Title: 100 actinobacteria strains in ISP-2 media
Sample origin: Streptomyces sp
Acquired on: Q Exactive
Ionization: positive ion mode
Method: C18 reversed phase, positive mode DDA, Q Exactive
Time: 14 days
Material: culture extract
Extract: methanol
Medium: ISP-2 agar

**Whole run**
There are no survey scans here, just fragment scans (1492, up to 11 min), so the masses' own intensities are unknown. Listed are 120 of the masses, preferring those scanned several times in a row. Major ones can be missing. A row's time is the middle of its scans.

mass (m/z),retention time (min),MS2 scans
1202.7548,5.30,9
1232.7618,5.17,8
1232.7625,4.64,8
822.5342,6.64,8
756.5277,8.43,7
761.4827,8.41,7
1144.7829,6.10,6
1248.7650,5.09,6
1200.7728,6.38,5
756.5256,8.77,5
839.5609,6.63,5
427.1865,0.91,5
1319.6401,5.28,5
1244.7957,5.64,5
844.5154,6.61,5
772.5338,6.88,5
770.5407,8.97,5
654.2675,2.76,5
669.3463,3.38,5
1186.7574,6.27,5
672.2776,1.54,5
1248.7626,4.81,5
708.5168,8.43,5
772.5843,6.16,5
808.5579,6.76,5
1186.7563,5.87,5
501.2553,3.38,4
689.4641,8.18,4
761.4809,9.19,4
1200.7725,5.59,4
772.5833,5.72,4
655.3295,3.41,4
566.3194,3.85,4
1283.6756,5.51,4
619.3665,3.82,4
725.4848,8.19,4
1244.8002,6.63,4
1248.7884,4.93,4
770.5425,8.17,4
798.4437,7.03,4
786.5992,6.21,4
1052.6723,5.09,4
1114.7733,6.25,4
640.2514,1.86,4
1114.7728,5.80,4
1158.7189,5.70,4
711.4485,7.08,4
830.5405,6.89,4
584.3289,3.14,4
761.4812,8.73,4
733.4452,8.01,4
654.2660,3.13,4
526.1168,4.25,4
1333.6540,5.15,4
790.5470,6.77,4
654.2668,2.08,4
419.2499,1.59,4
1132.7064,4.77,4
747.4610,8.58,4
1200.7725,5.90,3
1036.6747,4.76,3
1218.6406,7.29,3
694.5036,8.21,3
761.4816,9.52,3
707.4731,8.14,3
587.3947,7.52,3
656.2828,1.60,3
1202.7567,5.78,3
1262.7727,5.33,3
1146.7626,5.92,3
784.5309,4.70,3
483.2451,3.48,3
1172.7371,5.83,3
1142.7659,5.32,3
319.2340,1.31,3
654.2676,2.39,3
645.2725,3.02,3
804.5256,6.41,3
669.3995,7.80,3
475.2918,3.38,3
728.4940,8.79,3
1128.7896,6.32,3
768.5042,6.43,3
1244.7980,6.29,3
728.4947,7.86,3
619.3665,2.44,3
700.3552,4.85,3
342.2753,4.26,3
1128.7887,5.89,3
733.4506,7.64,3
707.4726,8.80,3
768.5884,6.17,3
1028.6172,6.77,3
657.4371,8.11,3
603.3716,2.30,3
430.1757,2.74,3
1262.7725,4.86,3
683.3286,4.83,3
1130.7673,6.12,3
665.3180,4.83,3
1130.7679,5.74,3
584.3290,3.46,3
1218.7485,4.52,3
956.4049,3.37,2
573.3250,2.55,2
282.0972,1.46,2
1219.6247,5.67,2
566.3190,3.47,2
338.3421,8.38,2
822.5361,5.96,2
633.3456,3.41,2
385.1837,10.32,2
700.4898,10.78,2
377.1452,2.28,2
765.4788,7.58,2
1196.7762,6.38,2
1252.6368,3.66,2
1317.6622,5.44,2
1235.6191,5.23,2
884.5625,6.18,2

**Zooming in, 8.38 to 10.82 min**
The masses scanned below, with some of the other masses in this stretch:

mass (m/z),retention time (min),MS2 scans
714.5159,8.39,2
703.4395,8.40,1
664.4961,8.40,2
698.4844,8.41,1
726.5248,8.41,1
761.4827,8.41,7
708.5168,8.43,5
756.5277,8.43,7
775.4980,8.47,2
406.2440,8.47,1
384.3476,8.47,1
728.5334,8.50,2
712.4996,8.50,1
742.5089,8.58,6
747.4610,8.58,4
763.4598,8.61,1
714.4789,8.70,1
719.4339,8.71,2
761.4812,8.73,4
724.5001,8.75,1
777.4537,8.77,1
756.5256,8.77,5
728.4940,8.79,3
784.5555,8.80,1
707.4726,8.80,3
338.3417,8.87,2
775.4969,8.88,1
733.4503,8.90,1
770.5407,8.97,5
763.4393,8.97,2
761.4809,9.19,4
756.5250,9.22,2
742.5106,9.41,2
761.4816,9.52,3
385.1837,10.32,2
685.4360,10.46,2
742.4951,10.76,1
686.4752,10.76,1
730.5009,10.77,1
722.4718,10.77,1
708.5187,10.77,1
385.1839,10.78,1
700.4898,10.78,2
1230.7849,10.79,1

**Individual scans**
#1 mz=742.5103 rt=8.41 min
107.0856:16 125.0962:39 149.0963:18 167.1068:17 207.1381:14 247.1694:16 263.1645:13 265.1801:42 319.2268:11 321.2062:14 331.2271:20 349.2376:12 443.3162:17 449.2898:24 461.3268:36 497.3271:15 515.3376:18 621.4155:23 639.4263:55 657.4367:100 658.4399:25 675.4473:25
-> [M+NH4]+ of C40H68O11; best candidate, uncertain: Nigericin, COC1CC(CC2CCC(C)C(C(C)C(=O)O)O2)OC2(OC(C)(C3CCC(C)(C4OC(C5OC(O)(CO)C(C)CC5C)CC4C)O3)CC2C)C1C.
Assigned peaks: m/z 675.4473 C39H63O9+; m/z 657.4367 C39H61O8+; m/z 639.4263 C39H59O7+; m/z 461.3268 C28H45O5+; m/z 449.2898 C26H41O6+; m/z 349.2376 C21H33O4+; m/z 331.2271 C21H31O3+; m/z 321.2062 C19H29O4+; m/z 319.2268 C20H31O3+; m/z 265.1801 C16H25O3+; m/z 263.1645 C16H23O3+; m/z 247.1694 C16H23O2+; m/z 207.1381 C13H19O2+; m/z 167.1068 C10H15O2+; m/z 149.0963 C10H13O+; m/z 125.0962 C8H13O+; m/z 107.0856 C8H11+
Candidates for C40H68O11 [M+NH4]+, with the chance of each: 54% Nigericin, COC1CC(CC2CCC(C)C(C(C)C(=O)O)O2)OC2(OC(C)(C3CCC(C)(C4OC(C5OC(O)(CO)C(C)CC5C)CC4C)O3)CC2C)C1C; 14% Abierixin, COC1CC(CC(O)CCC(C)C=C(C)C(=O)O)OC2(OC(C)(C3CCC(C)(C4OC(C5OC(O)(CO)C(C)CC5C)CC4C)O3)CC2C)C1C; 32% none of these

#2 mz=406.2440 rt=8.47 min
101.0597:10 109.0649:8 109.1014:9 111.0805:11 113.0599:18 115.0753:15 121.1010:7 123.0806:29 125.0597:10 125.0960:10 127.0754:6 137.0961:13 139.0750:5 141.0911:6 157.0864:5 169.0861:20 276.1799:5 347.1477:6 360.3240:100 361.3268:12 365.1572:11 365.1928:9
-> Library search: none. No formula scored well. Fragments with one fitting formula: 169.0861 C9H13O3+, 157.0864 C8H13O3+, 141.0911 C8H13O2+, 137.0961 C9H13O+, 127.0754 C7H11O2+, 125.0960 C8H13O+, 125.0597 C7H9O2+, 123.0806 C8H11O+, 121.1010 C9H13+, 115.0753 C6H11O2+, 113.0599 C6H9O2+, 111.0805 C7H11O+, 109.1014 C8H13+, 109.0649 C7H9O+, 101.0597 C5H9O2+.

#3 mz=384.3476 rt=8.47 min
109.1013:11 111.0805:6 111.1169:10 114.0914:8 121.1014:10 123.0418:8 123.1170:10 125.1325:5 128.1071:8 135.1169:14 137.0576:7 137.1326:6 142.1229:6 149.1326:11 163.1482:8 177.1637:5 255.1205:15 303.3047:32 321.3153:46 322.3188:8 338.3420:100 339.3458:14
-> Ion C23H46NO3+, likely [M+H]+ of C23H45NO3; structure open.
Assigned peaks: m/z 338.3420 C22H44NO+ (loss of CH2O2); m/z 321.3153 C22H41O+ (loss of CH5NO2); m/z 303.3047 C22H39+; m/z 177.1637 C13H21+; m/z 163.1482 C12H19+; m/z 149.1326 C11H17+; m/z 142.1229 C8H16NO+; m/z 137.1326 C10H17+; m/z 135.1169 C10H15+; m/z 128.1071 C7H14NO+; m/z 125.1325 C9H17+; m/z 123.1170 C9H15+; m/z 121.1014 C9H13+; m/z 114.0914 C6H12NO+; m/z 111.1169 C8H15+; m/z 111.0805 C7H11O+; m/z 109.1013 C8H13+

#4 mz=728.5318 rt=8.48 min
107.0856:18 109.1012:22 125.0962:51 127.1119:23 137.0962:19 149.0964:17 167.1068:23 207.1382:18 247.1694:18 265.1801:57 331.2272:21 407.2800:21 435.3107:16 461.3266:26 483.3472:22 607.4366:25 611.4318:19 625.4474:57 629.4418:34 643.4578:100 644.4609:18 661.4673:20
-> [M+NH4]+ of C40H70O10; a weak lead is COC1CC(CC2CCC(C)C(C(C)CO)O2)OC2(OC(C)(C3CCC(C)(C4OC(C5OC(O)(CO)C(C)CC5C)CC4C)O3)CC2C)C1C or something close to it.
Assigned peaks: m/z 661.4673 C39H65O8+; m/z 643.4578 C39H63O7+; m/z 629.4418 C38H61O7+; m/z 625.4474 C39H61O6+; m/z 611.4318 C38H59O6+; m/z 435.3107 C26H43O5+; m/z 407.2800 C24H39O5+; m/z 331.2272 C21H31O3+; m/z 265.1801 C16H25O3+; m/z 247.1694 C16H23O2+; m/z 207.1382 C13H19O2+; m/z 167.1068 C10H15O2+; m/z 149.0964 C10H13O+; m/z 137.0962 C9H13O+; m/z 127.1119 C8H15O+; m/z 125.0962 C8H13O+; m/z 109.1012 C8H13+; m/z 107.0856 C8H11+
Candidates for C40H70O10 [M+NH4]+, with the chance of each: 17% COC1CC(CC2CCC(C)C(C(C)CO)O2)OC2(OC(C)(C3CCC(C)(C4OC(C5OC(O)(CO)C(C)CC5C)CC4C)O3)CC2C)C1C; 5% COC1CC(CC2CCC(C)C(C(C)C(=O)O)O2)OC2(OC(C)(C3CCC(C)(C4OC(C(O)C(C)CC(C)C(C)O)CC4C)O3)CC2C)C1C; 78% none of these

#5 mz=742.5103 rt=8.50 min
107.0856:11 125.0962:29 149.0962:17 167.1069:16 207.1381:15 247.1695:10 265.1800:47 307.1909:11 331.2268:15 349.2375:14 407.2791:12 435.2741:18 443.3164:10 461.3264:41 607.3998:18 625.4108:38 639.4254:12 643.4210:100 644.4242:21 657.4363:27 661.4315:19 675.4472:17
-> Likely Nigericin, COC1CC(CC2CCC(C)C(C(C)C(=O)O)O2)OC2(OC(C)(C3CCC(C)(C4OC(C5OC(O)(CO)C(C)CC5C)CC4C)O3)CC2C)C1C or a close isomer (C40H68O11, [M+NH4]+).
Assigned peaks: m/z 675.4472 C39H63O9+; m/z 661.4315 C38H61O9+; m/z 657.4363 C39H61O8+; m/z 643.4210 C38H59O8+; m/z 639.4254 C39H59O7+; m/z 625.4108 C38H57O7+; m/z 461.3264 C28H45O5+; m/z 435.2741 C25H39O6+; m/z 407.2791 C24H39O5+; m/z 349.2375 C21H33O4+; m/z 331.2268 C21H31O3+; m/z 307.1909 C18H27O4+; m/z 265.1800 C16H25O3+; m/z 247.1695 C16H23O2+; m/z 207.1381 C13H19O2+; m/z 167.1069 C10H15O2+; m/z 149.0962 C10H13O+; m/z 125.0962 C8H13O+; m/z 107.0856 C8H11+

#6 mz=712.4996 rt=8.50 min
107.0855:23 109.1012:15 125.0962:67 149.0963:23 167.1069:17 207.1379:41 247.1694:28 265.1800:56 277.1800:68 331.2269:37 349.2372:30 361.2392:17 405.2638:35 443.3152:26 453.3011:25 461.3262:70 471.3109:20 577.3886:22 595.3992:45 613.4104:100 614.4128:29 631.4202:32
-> Ion formula probably C39H70NO10+.
Assigned peaks: m/z 631.4202 C37H59O8+; m/z 613.4104 C37H57O7+; m/z 595.3992 C37H55O6+; m/z 461.3262 C28H45O5+; m/z 405.2638 C24H37O5+; m/z 361.2392 C25H31NO+•; m/z 349.2372 C21H33O4+; m/z 331.2269 C21H31O3+; m/z 277.1800 C17H25O3+; m/z 265.1800 C16H25O3+; m/z 247.1694 C16H23O2+; m/z 207.1379 C13H19O2+; m/z 167.1069 C10H15O2+; m/z 149.0963 C10H13O+; m/z 125.0962 C8H13O+; m/z 109.1012 C8H13+; m/z 107.0855 C8H11+

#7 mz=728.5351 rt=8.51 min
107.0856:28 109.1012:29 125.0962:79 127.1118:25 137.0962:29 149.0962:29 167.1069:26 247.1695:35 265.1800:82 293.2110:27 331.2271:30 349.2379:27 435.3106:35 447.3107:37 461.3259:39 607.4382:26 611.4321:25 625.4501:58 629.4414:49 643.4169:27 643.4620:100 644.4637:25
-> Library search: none. No formula scored well. Fragments with one fitting formula: 167.1069 C10H15O2+, 149.0962 C10H13O+, 137.0962 C9H13O+, 127.1118 C8H15O+, 125.0962 C8H13O+, 109.1012 C8H13+, 107.0856 C8H11+.

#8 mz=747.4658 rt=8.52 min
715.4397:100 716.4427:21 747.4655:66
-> [M+Na]+ of C40H68O11; a weak lead is Nigericin, COC1CC(CC2CCC(C)C(C(C)C(=O)O)O2)OC2(OC(C)(C3CCC(C)(C4OC(C5OC(O)(CO)C(C)CC5C)CC4C)O3)CC2C)C1C or something close to it.
Assigned peaks: m/z 747.4655 C40H68NaO11+ precursor; m/z 715.4397 C39H64NaO10+ (loss of CH4O)
Candidates for C40H68O11 [M+Na]+, with the chance of each: 33% Nigericin, COC1CC(CC2CCC(C)C(C(C)C(=O)O)O2)OC2(OC(C)(C3CCC(C)(C4OC(C5OC(O)(CO)C(C)CC5C)CC4C)O3)CC2C)C1C; 10% COC1CC(CC(O)CCC(C)=CC(C)C(=O)O)OC2(OC(C)(C3CCC(C)(C4OC(C5OC(O)(CO)C(C)CC5C)CC4C)O3)CC2C)C1C; 4% COC1(CO)OC(C2CC(C)C(C3(C)CCC(C4(C)CC(C)C5(OC(CC6CCC(C)C(C(C)C(=O)O)O6)CC(O)C5C)O4)O3)O2)C(C)CC1C (in silico); 53% none of these

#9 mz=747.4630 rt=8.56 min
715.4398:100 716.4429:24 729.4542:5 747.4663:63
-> [M+Na]+ of C40H68O11; a weak lead is Nigericin, COC1CC(CC2CCC(C)C(C(C)C(=O)O)O2)OC2(OC(C)(C3CCC(C)(C4OC(C5OC(O)(CO)C(C)CC5C)CC4C)O3)CC2C)C1C or something close to it. A better scan would help confirm this.
Assigned peaks: m/z 747.4663 C40H68NaO11+ precursor; m/z 729.4542 C40H66NaO10+ (loss of H2O); m/z 715.4398 C39H64NaO10+ (loss of CH4O)
Candidates for C40H68O11 [M+Na]+, with the chance of each: 26% Nigericin, COC1CC(CC2CCC(C)C(C(C)C(=O)O)O2)OC2(OC(C)(C3CCC(C)(C4OC(C5OC(O)(CO)C(C)CC5C)CC4C)O3)CC2C)C1C; 8% COC1CC(CC(O)CCC(C)=CC(C)C(=O)O)OC2(OC(C)(C3CCC(C)(C4OC(C5OC(O)(CO)C(C)CC5C)CC4C)O3)CC2C)C1C; 3% COC1(CO)OC(C2CC(C)C(C3(C)CCC(C4(C)CC(C)C5(OC(CC6CCC(C)C(C(C)C(=O)O)O6)CC(O)C5C)O4)O3)O2)C(C)CC1C (in silico); 63% none of these

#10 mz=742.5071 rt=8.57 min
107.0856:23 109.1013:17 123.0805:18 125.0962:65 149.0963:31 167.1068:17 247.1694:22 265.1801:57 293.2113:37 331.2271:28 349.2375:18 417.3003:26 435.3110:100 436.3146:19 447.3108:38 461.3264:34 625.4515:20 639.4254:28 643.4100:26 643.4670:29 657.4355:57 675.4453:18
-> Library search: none. No formula scored well. Fragments with one fitting formula: 167.1068 C10H15O2+, 149.0963 C10H13O+, 125.0962 C8H13O+, 123.0805 C8H11O+, 109.1013 C8H13+, 107.0856 C8H11+.

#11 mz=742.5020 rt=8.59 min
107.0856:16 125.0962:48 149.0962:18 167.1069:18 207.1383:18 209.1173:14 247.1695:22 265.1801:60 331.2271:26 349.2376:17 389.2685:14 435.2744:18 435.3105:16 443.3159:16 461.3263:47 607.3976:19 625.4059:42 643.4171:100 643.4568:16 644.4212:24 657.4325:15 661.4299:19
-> Ion formula probably C38H74NNaO9P+. This ion alone may not settle the call.
Assigned peaks: m/z 607.3976 C31H60O9P+; m/z 435.3105 C26H43O5+; m/z 389.2685 C24H37O4+; m/z 349.2376 C21H33O4+; m/z 331.2271 C21H31O3+; m/z 265.1801 C16H25O3+; m/z 247.1695 C16H23O2+; m/z 209.1173 C12H17O3+; m/z 207.1383 C13H19O2+; m/z 167.1069 C10H15O2+; m/z 149.0962 C10H13O+; m/z 125.0962 C8H13O+; m/z 107.0856 C8H11+

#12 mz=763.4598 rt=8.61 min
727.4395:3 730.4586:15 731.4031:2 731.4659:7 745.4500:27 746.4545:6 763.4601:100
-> Ion formula probably C40H68NaO12+. This ion alone may not settle the call.
Assigned peaks: m/z 763.4601 C40H68NaO12+ precursor; m/z 745.4500 C40H66NaO11+ (loss of H2O)

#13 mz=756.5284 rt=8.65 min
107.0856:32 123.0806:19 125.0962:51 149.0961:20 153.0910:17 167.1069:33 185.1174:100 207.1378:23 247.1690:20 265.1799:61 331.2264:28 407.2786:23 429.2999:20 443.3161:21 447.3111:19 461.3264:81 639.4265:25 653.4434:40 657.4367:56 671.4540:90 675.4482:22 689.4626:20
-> Ion C41H74NO11+, likely [M+NH4]+ of C41H70O11; structure open.
Assigned peaks: m/z 689.4626 C40H65O9+; m/z 675.4482 C39H63O9+; m/z 671.4540 C40H63O8+; m/z 657.4367 C39H61O8+; m/z 653.4434 C40H61O7+; m/z 639.4265 C39H59O7+; m/z 461.3264 C28H45O5+; m/z 447.3111 C27H43O5+; m/z 407.2786 C24H39O5+; m/z 331.2264 C21H31O3+; m/z 265.1799 C16H25O3+; m/z 247.1690 C16H23O2+; m/z 207.1378 C13H19O2+; m/z 185.1174 C10H17O3+; m/z 167.1069 C10H15O2+; m/z 153.0910 C9H13O2+; m/z 149.0961 C10H13O+; m/z 125.0962 C8H13O+; m/z 123.0806 C8H11O+; m/z 107.0856 C8H11+
Candidates for C41H70O11 [M+NH4]+, with the chance of each: 6% COC(=O)C(C)C1OC(CC2CC(OC)C(C)C3(O2)OC(C)(C2CCC(C)(C4OC(C5OC(O)(CO)C(C)CC5C)CC4C)O2)CC3C)CCC1C (in silico); 5% COC1CC(CC2CCC(C)C(C(C)C(=O)O)O2)OC2(OC(C)(C3CCC(C)(C4OC(C5OC(CO)(OC)C(C)CC5C)CC4C)O3)CC2C)C1C; 4% COCC1(O)OC(C2CC(C)C(C3(C)CCC(C4(C)CC(C)C5(OC(CC6CCC(C)C(C(C)C(=O)O)O6)CC(OC)C5C)O4)O3)O2)C(C)CC1C; 85% none of these

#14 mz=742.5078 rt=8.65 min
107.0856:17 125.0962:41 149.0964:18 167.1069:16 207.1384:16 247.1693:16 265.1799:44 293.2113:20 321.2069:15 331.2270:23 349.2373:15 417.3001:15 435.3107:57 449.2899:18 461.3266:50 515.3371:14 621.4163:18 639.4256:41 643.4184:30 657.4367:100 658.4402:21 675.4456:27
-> Likely Nigericin, COC1CC(CC2CCC(C)C(C(C)C(=O)O)O2)OC2(OC(C)(C3CCC(C)(C4OC(C5OC(O)(CO)C(C)CC5C)CC4C)O3)CC2C)C1C or a close isomer (C40H68O11, [M+NH4]+). A better scan would help confirm this.
Assigned peaks: m/z 675.4456 C39H63O9+; m/z 657.4367 C39H61O8+; m/z 639.4256 C39H59O7+; m/z 461.3266 C28H45O5+; m/z 449.2899 C26H41O6+; m/z 435.3107 C26H43O5+; m/z 417.3001 C26H41O4+; m/z 349.2373 C21H33O4+; m/z 331.2270 C21H31O3+; m/z 321.2069 C19H29O4+; m/z 293.2113 C18H29O3+; m/z 265.1799 C16H25O3+; m/z 247.1693 C16H23O2+; m/z 207.1384 C13H19O2+; m/z 167.1069 C10H15O2+; m/z 149.0964 C10H13O+; m/z 125.0962 C8H13O+; m/z 107.0856 C8H11+
Candidates for C40H68O11 [M+NH4]+, with the chance of each: 44% Nigericin, COC1CC(CC2CCC(C)C(C(C)C(=O)O)O2)OC2(OC(C)(C3CCC(C)(C4OC(C5OC(O)(CO)C(C)CC5C)CC4C)O3)CC2C)C1C; 11% Abierixin, COC1CC(CC(O)CCC(C)C=C(C)C(=O)O)OC2(OC(C)(C3CCC(C)(C4OC(C5OC(O)(CO)C(C)CC5C)CC4C)O3)CC2C)C1C; 45% none of these

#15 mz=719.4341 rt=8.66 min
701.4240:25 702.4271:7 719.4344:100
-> Ion formula probably C38H64NaO11+.
Assigned peaks: m/z 719.4344 C38H64NaO11+ precursor; m/z 701.4240 C38H62NaO10+ (loss of H2O)

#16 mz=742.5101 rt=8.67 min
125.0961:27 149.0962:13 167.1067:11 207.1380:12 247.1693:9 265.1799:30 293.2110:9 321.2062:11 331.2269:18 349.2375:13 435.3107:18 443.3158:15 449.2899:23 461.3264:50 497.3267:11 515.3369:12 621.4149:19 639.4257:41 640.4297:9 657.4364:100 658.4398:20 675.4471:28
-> [M+NH4]+ of C40H68O11; best candidate, uncertain: Nigericin, COC1CC(CC2CCC(C)C(C(C)C(=O)O)O2)OC2(OC(C)(C3CCC(C)(C4OC(C5OC(O)(CO)C(C)CC5C)CC4C)O3)CC2C)C1C.
Assigned peaks: m/z 675.4471 C39H63O9+; m/z 657.4364 C39H61O8+; m/z 639.4257 C39H59O7+; m/z 461.3264 C28H45O5+; m/z 449.2899 C26H41O6+; m/z 435.3107 C26H43O5+; m/z 349.2375 C21H33O4+; m/z 331.2269 C21H31O3+; m/z 321.2062 C19H29O4+; m/z 293.2110 C18H29O3+; m/z 265.1799 C16H25O3+; m/z 247.1693 C16H23O2+; m/z 207.1380 C13H19O2+; m/z 167.1067 C10H15O2+; m/z 149.0962 C10H13O+; m/z 125.0961 C8H13O+
Candidates for C40H68O11 [M+NH4]+, with the chance of each: 54% Nigericin, COC1CC(CC2CCC(C)C(C(C)C(=O)O)O2)OC2(OC(C)(C3CCC(C)(C4OC(C5OC(O)(CO)C(C)CC5C)CC4C)O3)CC2C)C1C; 14% Abierixin, COC1CC(CC(O)CCC(C)C=C(C)C(=O)O)OC2(OC(C)(C3CCC(C)(C4OC(C5OC(O)(CO)C(C)CC5C)CC4C)O3)CC2C)C1C; 32% none of these

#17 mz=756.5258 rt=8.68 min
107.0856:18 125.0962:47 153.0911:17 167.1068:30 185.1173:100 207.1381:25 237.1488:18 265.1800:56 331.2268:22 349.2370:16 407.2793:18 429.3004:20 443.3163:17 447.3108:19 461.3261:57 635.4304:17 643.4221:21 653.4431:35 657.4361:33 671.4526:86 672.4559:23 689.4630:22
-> Ion C41H74NO11+, likely [M+NH4]+ of C41H70O11; structure open.
Assigned peaks: m/z 689.4630 C40H65O9+; m/z 671.4526 C40H63O8+; m/z 657.4361 C39H61O8+; m/z 653.4431 C40H61O7+; m/z 643.4221 C38H59O8+; m/z 461.3261 C28H45O5+; m/z 447.3108 C27H43O5+; m/z 407.2793 C24H39O5+; m/z 349.2370 C21H33O4+; m/z 331.2268 C21H31O3+; m/z 265.1800 C16H25O3+; m/z 237.1488 C14H21O3+; m/z 207.1381 C13H19O2+; m/z 185.1173 C10H17O3+; m/z 167.1068 C10H15O2+; m/z 153.0911 C9H13O2+; m/z 125.0962 C8H13O+; m/z 107.0856 C8H11+
Candidates for C41H70O11 [M+NH4]+, with the chance of each: 6% COC(=O)C(C)C1OC(CC2CC(OC)C(C)C3(O2)OC(C)(C2CCC(C)(C4OC(C5OC(O)(CO)C(C)CC5C)CC4C)O2)CC3C)CCC1C (in silico); 5% COC1CC(CC2CCC(C)C(C(C)C(=O)O)O2)OC2(OC(C)(C3CCC(C)(C4OC(C5OC(CO)(OC)C(C)CC5C)CC4C)O3)CC2C)C1C; 4% COCC1(O)OC(C2CC(C)C(C3(C)CCC(C4(C)CC(C)C5(OC(CC6CCC(C)C(C(C)C(=O)O)O6)CC(OC)C5C)O4)O3)O2)C(C)CC1C; 85% none of these

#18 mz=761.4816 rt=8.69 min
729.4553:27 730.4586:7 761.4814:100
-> Comes out with scan 13, and together they fit one molecule, C41H70O11, as [M+NH4]+ there and [M+Na]+ here. So this ion is probably C41H70NaO11+.
Assigned peaks: m/z 761.4814 C41H70NaO11+ precursor; m/z 729.4553 C40H66NaO10+ (loss of CH4O)

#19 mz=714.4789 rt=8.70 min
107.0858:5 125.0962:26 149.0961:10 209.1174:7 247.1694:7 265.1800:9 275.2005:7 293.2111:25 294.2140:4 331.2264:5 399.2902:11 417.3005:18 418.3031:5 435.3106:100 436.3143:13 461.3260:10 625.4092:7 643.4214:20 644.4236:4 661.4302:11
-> Ion C38H68NO11+, likely [M+NH4]+ of C38H64O11; structure open.
Assigned peaks: m/z 661.4302 C38H61O9+ (loss of 2 H2O + NH3); m/z 643.4214 C38H59O8+; m/z 625.4092 C38H57O7+; m/z 461.3260 C28H45O5+; m/z 435.3106 C26H43O5+; m/z 417.3005 C26H41O4+; m/z 331.2264 C21H31O3+; m/z 293.2111 C18H29O3+; m/z 275.2005 C18H27O2+; m/z 265.1800 C16H25O3+; m/z 247.1694 C16H23O2+; m/z 209.1174 C12H17O3+; m/z 149.0961 C10H13O+; m/z 125.0962 C8H13O+; m/z 107.0858 C8H11+

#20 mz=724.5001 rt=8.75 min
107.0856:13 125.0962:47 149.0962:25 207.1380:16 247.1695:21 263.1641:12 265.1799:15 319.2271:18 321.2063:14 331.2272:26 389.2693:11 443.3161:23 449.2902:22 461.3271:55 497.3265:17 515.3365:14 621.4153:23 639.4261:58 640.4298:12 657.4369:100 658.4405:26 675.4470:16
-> [M+NH4]+ of C40H66O10; a weak lead is COC1CC(CC2CCC(C)C(C(C)C(=O)O)O2)OC2(OC(C)(C3CCC(C)(C4OC(C5OC(C=O)C(C)CC5C)CC4C)O3)CC2C)C1C or something close to it.
Assigned peaks: m/z 675.4470 C39H63O9+; m/z 657.4369 C39H61O8+; m/z 639.4261 C39H59O7+; m/z 621.4153 C39H57O6+; m/z 461.3271 C28H45O5+; m/z 449.2902 C26H41O6+; m/z 443.3161 C28H43O4+; m/z 389.2693 C24H37O4+; m/z 331.2272 C21H31O3+; m/z 321.2063 C19H29O4+; m/z 319.2271 C20H31O3+; m/z 265.1799 C16H25O3+; m/z 263.1641 C16H23O3+; m/z 247.1695 C16H23O2+; m/z 207.1380 C13H19O2+; m/z 149.0962 C10H13O+; m/z 125.0962 C8H13O+; m/z 107.0856 C8H11+
Candidates for C40H66O10 [M+NH4]+, with the chance of each: 26% COC1CC(CC2CCC(C)C(C(C)C(=O)O)O2)OC2(OC(C)(C3CCC(C)(C4OC(C5OC(C=O)C(C)CC5C)CC4C)O3)CC2C)C1C; 74% none of these

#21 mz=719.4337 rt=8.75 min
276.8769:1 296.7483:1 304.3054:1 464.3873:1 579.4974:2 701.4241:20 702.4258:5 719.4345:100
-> Comes out with scan 19, and the two masses fit one molecule, C38H64O11, as [M+NH4]+ there and [M+Na]+ here. That would make the ion C38H64NaO11+.
Assigned peaks: m/z 719.4345 C38H64NaO11+ precursor; m/z 701.4241 C38H62NaO10+ (loss of H2O)

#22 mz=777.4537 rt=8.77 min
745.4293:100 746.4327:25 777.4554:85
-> Appears at about the same time as scan 13, and the two masses fit one molecule, C41H70O11, as [M+NH4]+ there and [M+K]+ here. That would make the ion C41H70KO11+.
Assigned peaks: m/z 777.4554 C41H70KO11+ precursor; m/z 745.4293 C40H66KO10+ (loss of CH4O)

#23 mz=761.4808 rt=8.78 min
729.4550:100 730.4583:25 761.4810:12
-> Appears at about the same time as scan 13, and the two masses fit one molecule, C41H70O11, as [M+NH4]+ there and [M+Na]+ here. That would make the ion C41H70NaO11+.
Assigned peaks: m/z 761.4810 C41H70NaO11+ precursor; m/z 729.4550 C40H66NaO10+ (loss of CH4O)
Candidates for C41H70O11 [M+Na]+, with the chance of each: 6% COC1CC(CC2CCC(C)C(C(C)C(=O)O)O2)OC2(OC(C)(C3CCC(C)(C4OC(C5OC(CO)(OC)C(C)CC5C)CC4C)O3)CC2C)C1C; 4% COC1CC(CC(O)CCC(C)C=C(C)C(=O)O)OC2(OC(C)(C3CCC(C)(C4OC(C5OC(OC)(OC)C(C)CC5C)CC4C)O3)CC2C)C1C; 3% COC(=O)C(C)C1OC(CC2CC(OC)C(C)C3(O2)OC(C)(C2CCC(C)(C4OC(C5OC(O)(CO)C(C)CC5C)CC4C)O2)CC3C)CCC1C (in silico); 87% none of these

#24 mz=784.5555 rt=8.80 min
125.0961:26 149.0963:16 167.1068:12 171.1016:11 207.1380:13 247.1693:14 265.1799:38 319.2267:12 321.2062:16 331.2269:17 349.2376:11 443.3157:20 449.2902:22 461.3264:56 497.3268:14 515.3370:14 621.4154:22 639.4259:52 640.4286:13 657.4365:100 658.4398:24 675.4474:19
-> Ion formula C43H78NO11+; adduct and structure open. A better scan would help confirm this.

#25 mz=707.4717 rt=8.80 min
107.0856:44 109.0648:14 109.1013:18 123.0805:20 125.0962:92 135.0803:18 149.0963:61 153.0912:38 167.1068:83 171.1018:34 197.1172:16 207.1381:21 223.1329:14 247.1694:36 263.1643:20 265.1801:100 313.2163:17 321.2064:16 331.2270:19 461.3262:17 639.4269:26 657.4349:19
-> Appears at about the same time as scan 20, and the two masses fit one molecule, C40H66O10, as [M+NH4]+ there and [M+H]+ here. That would make the ion C40H67O10+.
Assigned peaks: m/z 657.4349 C39H61O8+; m/z 639.4269 C39H59O7+; m/z 461.3262 C28H45O5+; m/z 331.2270 C21H31O3+; m/z 321.2064 C19H29O4+; m/z 313.2163 C21H29O2+; m/z 265.1801 C16H25O3+; m/z 263.1643 C16H23O3+; m/z 247.1694 C16H23O2+; m/z 223.1329 C13H19O3+; m/z 207.1381 C13H19O2+; m/z 197.1172 C11H17O3+; m/z 171.1018 C9H15O3+; m/z 167.1068 C10H15O2+; m/z 153.0912 C9H13O2+; m/z 149.0963 C10H13O+; m/z 135.0803 C9H11O+; m/z 125.0962 C8H13O+; m/z 123.0805 C8H11O+; m/z 109.1013 C8H13+; m/z 109.0648 C7H9O+; m/z 107.0856 C8H11+
Candidates, with the chance of each: 20% Nigericin, COC1CC(CC2CCC(C)C(C(C)C(=O)O)O2)OC2(OC(C)(C3CCC(C)(C4OC(C5OC(O)(CO)C(C)CC5C)CC4C)O3)CC2C)C1C as [M+H-H2O]+; 12% COC1CC(CC2CCC(C)C(C(C)C(=O)O)O2)OC2(OC(C)(C3CCC(C)(C4OC(C5OC(C=O)C(C)CC5C)CC4C)O3)CC2C)C1C as [M+H]+; 6% Abierixin, COC1CC(CC(O)CCC(C)C=C(C)C(=O)O)OC2(OC(C)(C3CCC(C)(C4OC(C5OC(O)(CO)C(C)CC5C)CC4C)O3)CC2C)C1C as [M+H-H2O]+; 62% none of these

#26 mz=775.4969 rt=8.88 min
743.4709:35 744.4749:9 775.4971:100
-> Ion C42H72NaO11+, likely [M+Na]+ of C42H72O11; structure open. This ion alone may not settle the call.
Assigned peaks: m/z 775.4971 C42H72NaO11+ precursor; m/z 743.4709 C41H68NaO10+ (loss of CH4O)

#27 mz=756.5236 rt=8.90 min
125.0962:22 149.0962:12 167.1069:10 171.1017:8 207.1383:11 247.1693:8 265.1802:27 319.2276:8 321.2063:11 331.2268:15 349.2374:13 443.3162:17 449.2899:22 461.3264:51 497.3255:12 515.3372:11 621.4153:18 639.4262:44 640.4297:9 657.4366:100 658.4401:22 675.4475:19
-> [M+NH4]+ of C41H70O11; a weak lead is COCC1(O)OC(C2CC(C)C(C3(C)CCC(C4(C)CC(C)C5(OC(CC6CCC(C)C(C(C)C(=O)O)O6)CC(OC)C5C)O4)O3)O2)C(C)CC1C or something close to it.
Assigned peaks: m/z 675.4475 C39H63O9+; m/z 657.4366 C39H61O8+; m/z 639.4262 C39H59O7+; m/z 461.3264 C28H45O5+; m/z 449.2899 C26H41O6+; m/z 349.2374 C21H33O4+; m/z 331.2268 C21H31O3+; m/z 321.2063 C19H29O4+; m/z 319.2276 C20H31O3+; m/z 265.1802 C16H25O3+; m/z 247.1693 C16H23O2+; m/z 207.1383 C13H19O2+; m/z 171.1017 C9H15O3+; m/z 167.1069 C10H15O2+; m/z 149.0962 C10H13O+; m/z 125.0962 C8H13O+

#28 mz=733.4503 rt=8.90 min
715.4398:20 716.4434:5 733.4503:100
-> Ion formula probably C39H66NaO11+.
Assigned peaks: m/z 733.4503 C39H66NaO11+ precursor; m/z 715.4398 C39H64NaO10+ (loss of H2O)

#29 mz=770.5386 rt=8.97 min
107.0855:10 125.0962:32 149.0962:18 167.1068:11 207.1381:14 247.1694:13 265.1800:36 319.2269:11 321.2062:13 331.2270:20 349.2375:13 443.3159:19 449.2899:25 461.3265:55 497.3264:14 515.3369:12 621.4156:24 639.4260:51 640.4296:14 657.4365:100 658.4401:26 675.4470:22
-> Ion C42H76NO11+, likely [M+NH4]+ of C42H72O11; structure open.
Assigned peaks: m/z 675.4470 C39H63O9+; m/z 657.4365 C39H61O8+; m/z 639.4260 C39H59O7+; m/z 461.3265 C28H45O5+; m/z 449.2899 C26H41O6+; m/z 349.2375 C21H33O4+; m/z 331.2270 C21H31O3+; m/z 321.2062 C19H29O4+; m/z 319.2269 C20H31O3+; m/z 265.1800 C16H25O3+; m/z 247.1694 C16H23O2+; m/z 207.1381 C13H19O2+; m/z 167.1068 C10H15O2+; m/z 149.0962 C10H13O+; m/z 125.0962 C8H13O+; m/z 107.0855 C8H11+

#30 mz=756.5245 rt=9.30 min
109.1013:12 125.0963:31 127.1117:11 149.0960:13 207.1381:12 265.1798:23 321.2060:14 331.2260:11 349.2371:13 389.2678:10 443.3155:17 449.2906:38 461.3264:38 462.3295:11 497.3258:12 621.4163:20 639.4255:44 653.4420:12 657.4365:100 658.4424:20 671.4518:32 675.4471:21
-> [M+NH4]+ of C41H70O11; a weak lead is COCC1(O)OC(C2CC(C)C(C3(C)CCC(C4(C)CC(C)C5(OC(CC6CCC(C)C(C(C)C(=O)O)O6)CC(OC)C5C)O4)O3)O2)C(C)CC1C or something close to it.
Assigned peaks: m/z 675.4471 C39H63O9+; m/z 671.4518 C40H63O8+; m/z 657.4365 C39H61O8+; m/z 653.4420 C40H61O7+; m/z 639.4255 C39H59O7+; m/z 461.3264 C28H45O5+; m/z 449.2906 C26H41O6+; m/z 389.2678 C24H37O4+; m/z 349.2371 C21H33O4+; m/z 331.2260 C21H31O3+; m/z 321.2060 C19H29O4+; m/z 265.1798 C16H25O3+; m/z 207.1381 C13H19O2+; m/z 149.0960 C10H13O+; m/z 127.1117 C8H15O+; m/z 125.0963 C8H13O+; m/z 109.1013 C8H13+

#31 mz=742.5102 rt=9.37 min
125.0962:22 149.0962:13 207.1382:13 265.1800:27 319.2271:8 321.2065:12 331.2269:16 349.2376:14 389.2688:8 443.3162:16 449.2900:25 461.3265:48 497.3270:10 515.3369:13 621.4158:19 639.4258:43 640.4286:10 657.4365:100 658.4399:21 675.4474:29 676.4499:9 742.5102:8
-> [M+NH4]+ of C40H68O11; best candidate, uncertain: Nigericin, COC1CC(CC2CCC(C)C(C(C)C(=O)O)O2)OC2(OC(C)(C3CCC(C)(C4OC(C5OC(O)(CO)C(C)CC5C)CC4C)O3)CC2C)C1C.
Assigned peaks: m/z 742.5102 C40H72NO11+ precursor; m/z 675.4474 C39H63O9+; m/z 657.4365 C39H61O8+; m/z 639.4258 C39H59O7+; m/z 461.3265 C28H45O5+; m/z 449.2900 C26H41O6+; m/z 389.2688 C24H37O4+; m/z 349.2376 C21H33O4+; m/z 331.2269 C21H31O3+; m/z 321.2065 C19H29O4+; m/z 319.2271 C20H31O3+; m/z 265.1800 C16H25O3+; m/z 207.1382 C13H19O2+; m/z 149.0962 C10H13O+; m/z 125.0962 C8H13O+
Candidates for C40H68O11 [M+NH4]+, with the chance of each: 54% Nigericin, COC1CC(CC2CCC(C)C(C(C)C(=O)O)O2)OC2(OC(C)(C3CCC(C)(C4OC(C5OC(O)(CO)C(C)CC5C)CC4C)O3)CC2C)C1C; 14% Abierixin, COC1CC(CC(O)CCC(C)C=C(C)C(=O)O)OC2(OC(C)(C3CCC(C)(C4OC(C5OC(O)(CO)C(C)CC5C)CC4C)O3)CC2C)C1C; 32% none of these

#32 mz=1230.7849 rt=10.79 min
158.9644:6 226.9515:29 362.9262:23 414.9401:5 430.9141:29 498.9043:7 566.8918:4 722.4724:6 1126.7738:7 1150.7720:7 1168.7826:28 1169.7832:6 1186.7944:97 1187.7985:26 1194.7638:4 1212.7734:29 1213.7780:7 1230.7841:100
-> Ion C63H112N3O20+, likely [M+H]+ of C63H111N3O20; structure open.
Assigned peaks: m/z 1230.7841 C63H112N3O20+ precursor; m/z 1212.7734 C63H110N3O19+ (loss of H2O); m/z 1194.7638 C63H108N3O18+ (loss of 2 H2O); m/z 1186.7944 C62H112N3O18+ (loss of CO2); m/z 1168.7826 C62H110N3O17+ (loss of CH2O3); m/z 1150.7720 C62H108N3O16+ (loss of CH4O4); m/z 1126.7738 C60H108N3O16+
Candidates for C63H111N3O20 [M+H]+, with the chance of each: 28% Malolactomycin A, CN=C(NC)NCCCCCC=C(C)CC(C)C1OC(=O)C(C)C(O)C(C)=CCC(O)C(C)C(O)CC(O)C(C)C(O)CCC(C)C(O)CC2(O)OC(CC(OC(=O)CC(=O)O)CC(O)CC(O)CC(O)C(C)C(O)C=CC=CC1C)CC(O)C2O; 11% Malolactomycin B, CN=C(NC)NCCCCCC=C(C)CC(C)C1OC(=O)C(C)C(O)C(C)=CCC(O)C(C)C(O)CC(O)C(C)C(O)CCC(C)C(O)CC2(O)OC(CC(O)CC(OC(=O)CC(=O)O)CC(O)CC(O)C(C)C(O)C=CC=CC1C)CC(O)C2O; 6% CN=C(NC)NCCCCC=C(C)CC(C)C1OC(=O)C(C)C(O)C(C)=CCC(O)C(C)C(O)CC(O)C(C)C(O)CCCC(C)C(O)CC2(O)OC(CC(OC(=O)CC(=O)O)CC(O)CC(O)CC(O)C(C)C(O)C=CC=CC1C)CC(O)C2O; 3% Antibiotic RK 634, CN=C(NC)NCCCCCC=C(C)CC(C)C1OC(=O)C(C)C(O)C(C)=CCC(O)C(C)C(O)CC(O)C(C)C(O)CCC(C)C(O)CC2OC(CC(OC(=O)CC(=O)O)CC(O)CC(O)C(O)C(C)C(O)C(O)C=CC=CC1C)CC(O)C2O; 52% none of these

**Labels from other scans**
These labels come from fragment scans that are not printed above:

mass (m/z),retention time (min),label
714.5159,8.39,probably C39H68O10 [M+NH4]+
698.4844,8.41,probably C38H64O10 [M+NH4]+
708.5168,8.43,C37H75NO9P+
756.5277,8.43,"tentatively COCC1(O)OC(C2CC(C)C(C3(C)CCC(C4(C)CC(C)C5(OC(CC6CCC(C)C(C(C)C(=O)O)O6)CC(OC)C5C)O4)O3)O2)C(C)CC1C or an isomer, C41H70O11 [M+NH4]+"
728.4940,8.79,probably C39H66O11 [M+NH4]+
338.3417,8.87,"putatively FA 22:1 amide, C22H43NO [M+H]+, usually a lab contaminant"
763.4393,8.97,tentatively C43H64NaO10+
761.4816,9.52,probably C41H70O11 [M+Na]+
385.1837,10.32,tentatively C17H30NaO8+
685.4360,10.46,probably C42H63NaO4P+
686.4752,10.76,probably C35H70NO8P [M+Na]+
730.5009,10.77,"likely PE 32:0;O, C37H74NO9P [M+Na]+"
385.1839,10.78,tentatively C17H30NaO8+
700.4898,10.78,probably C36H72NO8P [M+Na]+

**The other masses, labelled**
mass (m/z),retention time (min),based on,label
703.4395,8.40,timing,probably [M+Na]+ of the molecule that gives 698.4844 (C38H64O10)
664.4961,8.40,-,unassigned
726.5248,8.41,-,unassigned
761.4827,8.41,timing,probably [M+Na]+ of the molecule that gives 756.5277 (C41H70O11)
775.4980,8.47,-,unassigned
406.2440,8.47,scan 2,unassigned
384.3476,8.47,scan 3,probably C23H45NO3 [M+H]+
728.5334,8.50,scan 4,"tentatively COC1CC(CC2CCC(C)C(C(C)CO)O2)OC2(OC(C)(C3CCC(C)(C4OC(C5OC(O)(CO)C(C)CC5C)CC4C)O3)CC2C)C1C or an isomer, C40H70O10 [M+NH4]+"
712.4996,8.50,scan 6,tentatively C39H70NO10+
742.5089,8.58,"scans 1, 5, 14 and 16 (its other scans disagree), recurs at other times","likely Nigericin or an isomer, C40H68O11 [M+NH4]+ (perhaps background, or a peak's tail)"
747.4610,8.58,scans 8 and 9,"tentatively Nigericin or an isomer, C40H68O11 [M+Na]+"
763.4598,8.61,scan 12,tentatively C40H68NaO12+
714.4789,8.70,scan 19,probably C38H64O11 [M+NH4]+
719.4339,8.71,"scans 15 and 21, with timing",probably [M+Na]+ of the molecule that gives 714.4789 (C38H64O11)
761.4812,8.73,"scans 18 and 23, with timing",probably [M+Na]+ of the molecule that gives 756.5256 (C41H70O11)
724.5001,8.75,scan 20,"tentatively COC1CC(CC2CCC(C)C(C(C)C(=O)O)O2)OC2(OC(C)(C3CCC(C)(C4OC(C5OC(C=O)C(C)CC5C)CC4C)O3)CC2C)C1C or an isomer, C40H66O10 [M+NH4]+"
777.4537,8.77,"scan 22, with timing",probably [M+K]+ of the molecule that gives 756.5256 (C41H70O11)
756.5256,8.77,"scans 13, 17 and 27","tentatively COCC1(O)OC(C2CC(C)C(C3(C)CCC(C4(C)CC(C)C5(OC(CC6CCC(C)C(C(C)C(=O)O)O6)CC(OC)C5C)O4)O3)O2)C(C)CC1C or an isomer, C41H70O11 [M+NH4]+"
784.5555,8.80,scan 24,probably C43H78NO11+
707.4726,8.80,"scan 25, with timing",probably [M+H]+ of the molecule that gives 724.5001 (C40H66O10)
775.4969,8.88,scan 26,probably C42H72O11 [M+Na]+
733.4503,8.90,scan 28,tentatively C39H66NaO11+
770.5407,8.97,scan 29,probably C42H72O11 [M+NH4]+
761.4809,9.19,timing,probably [M+Na]+ of the molecule that gives 756.5250 (C41H70O11)
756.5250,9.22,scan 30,"tentatively COCC1(O)OC(C2CC(C)C(C3(C)CCC(C4(C)CC(C)C5(OC(CC6CCC(C)C(C(C)C(=O)O)O6)CC(OC)C5C)O4)O3)O2)C(C)CC1C or an isomer, C41H70O11 [M+NH4]+"
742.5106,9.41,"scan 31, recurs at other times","tentatively Nigericin, C40H68O11 [M+NH4]+ (perhaps background, or a peak's tail)"
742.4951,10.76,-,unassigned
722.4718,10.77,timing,probably [M+2Na-H]+ of the molecule that gives 700.4898 (C36H72NO8P)
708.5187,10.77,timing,probably [M+H]+ of the molecule that gives 730.5009 (likely PE 32:0;O)
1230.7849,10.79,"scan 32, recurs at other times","probably C63H111N3O20 [M+H]+ (perhaps background, or a peak's tail)"

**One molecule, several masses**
- At 8.41 min, 2 masses probably come from one molecule, C38H64O10: 698.4844 [M+NH4]+ and 703.4395 [M+Na]+.
- At 8.43 min, 2 masses probably come from one molecule, tentatively COCC1(O)OC(C2CC(C)C(C3(C)CCC(C4(C)CC(C)C5(OC(CC6CCC(C)C(C(C)C(=O)O)O6)CC(OC)C5C)O4)O3)O2)C(C)CC1C or an isomer (C41H70O11): 756.5277 [M+NH4]+ and 761.4827 [M+Na]+.
- At 8.70 min, 2 masses probably come from one molecule, C38H64O11: 714.4789 [M+NH4]+ and 719.4339 [M+Na]+.
- At 8.75 min, 2 masses probably come from one molecule, tentatively COC1CC(CC2CCC(C)C(C(C)C(=O)O)O2)OC2(OC(C)(C3CCC(C)(C4OC(C5OC(C=O)C(C)CC5C)CC4C)O3)CC2C)C1C or an isomer (C40H66O10): 724.5001 [M+NH4]+ and 707.4726 [M+H]+.
- At 8.77 min, 3 masses probably come from one molecule, tentatively COCC1(O)OC(C2CC(C)C(C3(C)CCC(C4(C)CC(C)C5(OC(CC6CCC(C)C(C(C)C(=O)O)O6)CC(OC)C5C)O4)O3)O2)C(C)CC1C or an isomer (C41H70O11): 756.5256 [M+NH4]+, 761.4812 [M+Na]+ and 777.4537 [M+K]+.
- At 9.22 min, 2 masses probably come from one molecule, tentatively COCC1(O)OC(C2CC(C)C(C3(C)CCC(C4(C)CC(C)C5(OC(CC6CCC(C)C(C(C)C(=O)O)O6)CC(OC)C5C)O4)O3)O2)C(C)CC1C or an isomer (C41H70O11): 756.5250 [M+NH4]+ and 761.4809 [M+Na]+.
- At 10.77 min, 2 masses probably come from one molecule, likely PE 32:0;O (C37H74NO9P): 730.5009 [M+Na]+ and 708.5187 [M+H]+.
- At 10.78 min, 2 masses probably come from one molecule, C36H72NO8P: 700.4898 [M+Na]+ and 722.4718 [M+2Na-H]+.